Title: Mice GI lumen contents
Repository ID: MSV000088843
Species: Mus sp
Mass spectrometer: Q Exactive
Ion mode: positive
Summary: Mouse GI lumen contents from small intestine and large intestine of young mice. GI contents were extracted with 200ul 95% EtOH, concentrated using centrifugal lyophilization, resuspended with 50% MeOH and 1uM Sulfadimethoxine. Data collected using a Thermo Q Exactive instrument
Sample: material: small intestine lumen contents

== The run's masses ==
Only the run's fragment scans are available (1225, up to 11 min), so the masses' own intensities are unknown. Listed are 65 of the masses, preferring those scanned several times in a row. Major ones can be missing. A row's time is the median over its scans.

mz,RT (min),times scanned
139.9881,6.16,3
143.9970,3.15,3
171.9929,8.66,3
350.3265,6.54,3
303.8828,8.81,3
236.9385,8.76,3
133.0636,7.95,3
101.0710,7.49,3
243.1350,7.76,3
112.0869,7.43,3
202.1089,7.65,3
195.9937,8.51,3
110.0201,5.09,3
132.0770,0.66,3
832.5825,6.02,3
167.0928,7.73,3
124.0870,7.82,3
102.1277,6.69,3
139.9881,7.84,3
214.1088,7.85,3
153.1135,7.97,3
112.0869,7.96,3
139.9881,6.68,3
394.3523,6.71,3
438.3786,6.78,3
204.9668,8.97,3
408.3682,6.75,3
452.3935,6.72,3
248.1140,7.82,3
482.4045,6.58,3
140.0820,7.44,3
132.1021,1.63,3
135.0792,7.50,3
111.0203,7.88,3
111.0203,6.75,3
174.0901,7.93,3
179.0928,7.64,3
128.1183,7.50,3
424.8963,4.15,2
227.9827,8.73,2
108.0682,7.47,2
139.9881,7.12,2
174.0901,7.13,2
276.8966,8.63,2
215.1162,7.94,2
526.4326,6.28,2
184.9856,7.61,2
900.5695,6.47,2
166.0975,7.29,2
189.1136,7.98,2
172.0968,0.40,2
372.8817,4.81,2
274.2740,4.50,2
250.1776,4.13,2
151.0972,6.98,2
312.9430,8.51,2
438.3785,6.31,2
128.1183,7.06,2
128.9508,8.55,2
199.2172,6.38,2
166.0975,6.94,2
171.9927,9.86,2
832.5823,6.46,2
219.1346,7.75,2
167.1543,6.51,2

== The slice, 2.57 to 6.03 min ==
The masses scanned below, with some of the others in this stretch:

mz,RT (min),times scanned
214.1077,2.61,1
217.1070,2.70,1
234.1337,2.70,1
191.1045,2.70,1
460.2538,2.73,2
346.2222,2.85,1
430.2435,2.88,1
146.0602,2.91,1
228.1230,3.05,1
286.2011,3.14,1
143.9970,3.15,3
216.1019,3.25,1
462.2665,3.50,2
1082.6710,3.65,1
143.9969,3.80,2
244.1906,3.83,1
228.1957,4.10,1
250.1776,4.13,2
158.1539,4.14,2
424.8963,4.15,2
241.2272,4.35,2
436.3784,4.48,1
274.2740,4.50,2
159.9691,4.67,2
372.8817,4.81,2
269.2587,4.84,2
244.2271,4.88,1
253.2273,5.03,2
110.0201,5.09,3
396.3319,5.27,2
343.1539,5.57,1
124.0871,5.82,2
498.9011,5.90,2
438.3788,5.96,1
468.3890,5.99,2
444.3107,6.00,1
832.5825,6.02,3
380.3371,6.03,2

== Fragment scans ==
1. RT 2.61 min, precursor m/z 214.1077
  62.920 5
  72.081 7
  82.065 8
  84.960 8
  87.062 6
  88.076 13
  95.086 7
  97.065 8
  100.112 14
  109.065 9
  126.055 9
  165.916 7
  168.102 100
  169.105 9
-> Ion C10H16NO4+; neutral C10H15NO4, RDBE 4; structure open.
Peak formulas, by exact mass:
168.102 = C9H14NO2+ (CH2O2 lost)
126.055 = C6H8NO2+ (C4H8O2 lost)
109.065 = C7H9O+
100.112 = C6H14N+
97.065 = C6H9O+
95.086 = C7H11+
88.076 = C4H10NO+
82.065 = C5H8N+
72.081 = C4H10N+

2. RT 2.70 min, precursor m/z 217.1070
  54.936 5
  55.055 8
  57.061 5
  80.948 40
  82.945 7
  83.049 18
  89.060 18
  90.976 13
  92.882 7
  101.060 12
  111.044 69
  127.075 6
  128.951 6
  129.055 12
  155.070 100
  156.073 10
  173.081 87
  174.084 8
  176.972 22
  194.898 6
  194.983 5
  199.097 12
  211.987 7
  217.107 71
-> [M+H]+ of C10H16O5; best candidate, uncertain: Lactone G (AA-DEG), O=C1CCCCC(=O)OCCOCCO1. (p = 0.60).
Peak formulas, by exact mass:
217.107 = C10H17O5+ (precursor)
199.097 = C10H15O4+ (H2O lost)
173.081 = C8H13O4+ (C2H4O lost)
155.070 = C8H11O3+ (C2H6O2 lost)
129.055 = C6H9O3+ (C4H8O2 lost)
127.075 = C7H11O2+ (C3H6O3 lost)
111.044 = C6H7O2+
101.060 = C5H9O2+
89.060 = C4H9O2+
83.049 = C5H7O+
55.055 = C4H7+
Possible structures for C10H16O5 [M+H]+ (probability):
Lactone G (AA-DEG), O=C1CCCCC(=O)OCCOCCO1: 0.60
none of these: 0.40

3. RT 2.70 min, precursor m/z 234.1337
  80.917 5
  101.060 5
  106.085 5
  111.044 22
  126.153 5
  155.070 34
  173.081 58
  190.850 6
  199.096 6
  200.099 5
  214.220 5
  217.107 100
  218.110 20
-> Appears at about the same time as scan 2, and the two masses fit one molecule, C10H16O5, as [M+H]+ there and [M+NH4]+ here. The ion is then C10H20NO5+.
Peak formulas, by exact mass:
217.107 = C10H17O5+ (NH3 lost)
199.096 = C10H15O4+ (H2O + NH3 lost)
173.081 = C8H13O4+ (C2H7NO lost)
155.070 = C8H11O3+
111.044 = C6H7O2+
101.060 = C5H9O2+

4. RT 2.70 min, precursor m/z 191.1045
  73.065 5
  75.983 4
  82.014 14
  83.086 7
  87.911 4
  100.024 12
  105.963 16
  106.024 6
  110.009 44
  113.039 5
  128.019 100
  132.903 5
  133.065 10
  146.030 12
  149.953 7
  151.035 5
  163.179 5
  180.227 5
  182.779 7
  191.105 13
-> By mass alone: 83.086 C6H11+, 73.065 C4H9O+. Formula: undetermined. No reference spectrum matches.

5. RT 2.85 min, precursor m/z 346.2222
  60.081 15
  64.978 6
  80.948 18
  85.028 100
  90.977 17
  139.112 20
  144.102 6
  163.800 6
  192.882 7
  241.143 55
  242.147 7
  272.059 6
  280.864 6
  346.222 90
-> [M+H]+ of CAR 10:1;O2, C17H31NO6 (rule-based lipid annotation).
Peak formulas, by exact mass:
346.222 = C17H32NO6+ (precursor)
241.143 = C13H21O4+
144.102 = C7H14NO2+
139.112 = C9H15O+
85.028 = C4H5O2+
60.081 = C3H10N+

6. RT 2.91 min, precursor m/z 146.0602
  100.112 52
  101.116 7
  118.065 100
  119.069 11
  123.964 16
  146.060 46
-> Composition C9H8NO+; not identified further. (p = 1.00). Likely class: Indoles and derivatives.
Peak formulas, by exact mass:
146.060 = C9H8NO+ (precursor)
118.065 = C8H8N+ (CO lost)

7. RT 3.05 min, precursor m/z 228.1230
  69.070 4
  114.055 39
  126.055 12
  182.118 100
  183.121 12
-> Likely formula C11H17NO4 ([M+H]+, ion C11H18NO4+). (p = 0.99). Likely class: Carboxylic acids and derivatives.
Peak formulas, by exact mass:
182.118 = C10H16NO2+ (CH2O2 lost)
126.055 = C6H8NO2+
114.055 = C5H8NO2+
69.070 = C5H9+
Possible structures for C11H17NO4 [M+H]+ (probability):
2-(2,6-dioxopiperidin-1-yl)-4-methylpentanoic acid, CC(C)CC(C(=O)O)N1C(=O)CCCC1=O: 0.15
2-(2,6-dioxopiperidin-1-yl)-3-methylpentanoic acid, CCC(C)C(C(=O)O)N1C(=O)CCCC1=O: 0.14
2-(2,6-dioxopiperidin-1-yl)hexanoic acid, CCCCC(C(=O)O)N1C(=O)CCCC1=O: 0.08
none of these: 0.63

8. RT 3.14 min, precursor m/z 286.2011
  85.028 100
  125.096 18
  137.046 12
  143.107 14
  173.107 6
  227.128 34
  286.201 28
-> Composition C15H28NO4+; not identified further. (p = 1.00). Likely class: Fatty Acyls.
Peak formulas, by exact mass:
286.201 = C15H28NO4+ (precursor)
227.128 = C12H19O4+ (C3H9N lost)
143.107 = C8H15O2+
125.096 = C8H13O+
85.028 = C4H5O2+

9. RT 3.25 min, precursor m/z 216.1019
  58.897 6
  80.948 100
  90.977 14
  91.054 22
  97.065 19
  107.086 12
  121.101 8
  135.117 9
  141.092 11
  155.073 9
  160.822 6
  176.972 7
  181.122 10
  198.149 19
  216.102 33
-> By mass alone: 141.092 C8H13O2+, 121.101 C9H13+, 107.086 C8H11+, 97.065 C6H9O+, 91.054 C7H7+. Formula: undetermined. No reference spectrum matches.

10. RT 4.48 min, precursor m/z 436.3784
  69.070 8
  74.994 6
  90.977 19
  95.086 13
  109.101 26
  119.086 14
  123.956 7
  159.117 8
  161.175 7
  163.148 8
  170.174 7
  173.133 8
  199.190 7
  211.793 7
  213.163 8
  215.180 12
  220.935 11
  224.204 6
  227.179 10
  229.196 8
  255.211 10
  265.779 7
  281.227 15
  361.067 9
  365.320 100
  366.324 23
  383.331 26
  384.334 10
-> Likely formula C27H46O3 ([M+NH4]+, ion C27H50NO3+). (p = 0.78). Likely class: Steroids and steroid derivatives.
Peak formulas, by exact mass:
383.331 = C27H43O+ (2 H2O + NH3 lost)
365.320 = C27H41+
229.196 = C17H25+
227.179 = C17H23+
215.180 = C16H23+
213.163 = C16H21+
173.133 = C13H17+
163.148 = C12H19+
159.117 = C12H15+
119.086 = C9H11+
109.101 = C8H13+
95.086 = C7H11+
69.070 = C5H9+
Possible structures for C27H46O3 [M+NH4]+ (probability):
CC(C)=CCCC(C)C1CCC2C3C(O)CC4CC(O)CCC4(C)C3CC(O)C12C: 0.15
CC(C)CCCC(C)C1CCC2C3C(O)C4OC45CC(O)CCC5(C)C3CCC12C: 0.03
5beta-Cholest-25-ene-3alpha,7alpha,12alpha-triol, C=C(C)CCCC(C)C1CCC2C3C(O)CC4CC(O)CCC4(C)C3CC(O)C12C: 0.03
none of these: 0.79

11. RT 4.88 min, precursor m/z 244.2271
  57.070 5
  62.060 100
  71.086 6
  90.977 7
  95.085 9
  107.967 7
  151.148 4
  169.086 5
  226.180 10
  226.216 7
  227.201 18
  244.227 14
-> Lipid: NAE 12:0 (C14H29NO2, [M+H]+).
Peak formulas, by exact mass:
244.227 = C14H30NO2+ (precursor)
227.201 = C14H27O2+ (NH3 lost)
226.216 = C14H28NO+ (H2O lost)
151.148 = C11H19+
95.085 = C7H11+
71.086 = C5H11+
62.060 = C2H8NO+
57.070 = C4H9+

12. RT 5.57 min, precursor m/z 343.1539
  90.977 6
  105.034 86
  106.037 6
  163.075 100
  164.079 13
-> Composition C20H23O5+; not identified further. (p = 1.00). Likely class: Benzene and substituted derivatives.
Peak formulas, by exact mass:
163.075 = C10H11O2+
105.034 = C7H5O+

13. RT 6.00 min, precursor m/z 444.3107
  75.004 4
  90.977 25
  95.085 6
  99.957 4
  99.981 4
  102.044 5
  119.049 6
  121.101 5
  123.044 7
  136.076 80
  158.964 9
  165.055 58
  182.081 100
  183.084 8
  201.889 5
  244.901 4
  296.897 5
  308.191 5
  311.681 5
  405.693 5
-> A weak lead: FA 18:2 amide of tyrosine, C27H41NO4, [M+H]+. (p = 0.58).
Peak formulas, by exact mass:
182.081 = C9H12NO3+
165.055 = C9H9O3+
136.076 = C8H10NO+
123.044 = C7H7O2+
121.101 = C9H13+
119.049 = C8H7O+
95.085 = C7H11+

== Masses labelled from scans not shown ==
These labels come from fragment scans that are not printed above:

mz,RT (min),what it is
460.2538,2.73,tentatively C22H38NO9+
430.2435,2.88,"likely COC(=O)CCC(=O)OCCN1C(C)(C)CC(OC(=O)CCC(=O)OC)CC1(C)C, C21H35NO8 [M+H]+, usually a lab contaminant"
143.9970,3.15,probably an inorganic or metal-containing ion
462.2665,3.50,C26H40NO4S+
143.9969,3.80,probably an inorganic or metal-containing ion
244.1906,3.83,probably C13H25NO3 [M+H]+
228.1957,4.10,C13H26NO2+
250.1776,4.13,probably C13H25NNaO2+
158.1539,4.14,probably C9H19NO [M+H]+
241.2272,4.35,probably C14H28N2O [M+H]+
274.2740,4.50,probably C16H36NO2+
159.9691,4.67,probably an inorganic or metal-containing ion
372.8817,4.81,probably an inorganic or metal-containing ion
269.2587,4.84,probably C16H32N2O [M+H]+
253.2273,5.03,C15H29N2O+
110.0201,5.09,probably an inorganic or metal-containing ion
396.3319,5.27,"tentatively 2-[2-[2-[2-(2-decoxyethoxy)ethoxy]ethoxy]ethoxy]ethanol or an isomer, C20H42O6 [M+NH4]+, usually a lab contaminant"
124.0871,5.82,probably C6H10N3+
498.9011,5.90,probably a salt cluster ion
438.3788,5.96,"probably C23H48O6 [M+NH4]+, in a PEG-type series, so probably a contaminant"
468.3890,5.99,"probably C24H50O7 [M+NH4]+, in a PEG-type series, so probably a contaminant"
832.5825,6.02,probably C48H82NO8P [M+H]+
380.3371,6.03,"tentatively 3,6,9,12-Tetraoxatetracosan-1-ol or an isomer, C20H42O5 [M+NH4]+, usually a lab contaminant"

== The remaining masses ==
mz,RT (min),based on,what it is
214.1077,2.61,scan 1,C10H16NO4+
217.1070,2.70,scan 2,"tentatively Lactone G (AA-DEG), C10H16O5 [M+H]+, usually a lab contaminant"
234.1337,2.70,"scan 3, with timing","probably [M+NH4]+ of the molecule that gives 217.1070 (tentatively Lactone G (AA-DEG)), usually a lab contaminant"
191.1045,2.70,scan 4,unknown
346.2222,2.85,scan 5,"CAR 10:1;O2, C17H31NO6 [M+H]+"
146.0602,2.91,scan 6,C9H8NO+
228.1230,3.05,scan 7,probably C11H17NO4 [M+H]+
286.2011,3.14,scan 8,C15H28NO4+
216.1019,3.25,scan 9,unknown
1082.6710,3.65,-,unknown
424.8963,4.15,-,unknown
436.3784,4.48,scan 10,probably C27H46O3 [M+NH4]+
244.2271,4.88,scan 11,"NAE 12:0, C14H29NO2 [M+H]+"
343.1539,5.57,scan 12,C20H23O5+
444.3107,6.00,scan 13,"tentatively FA 18:2 amide of tyrosine, C27H41NO4 [M+H]+"

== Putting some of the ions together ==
- At 2.70 min, 2 masses probably come from one molecule, tentatively Lactone G (AA-DEG) (C10H16O5), usually a lab contaminant: 217.1070 [M+H]+ and 234.1337 [M+NH4]+.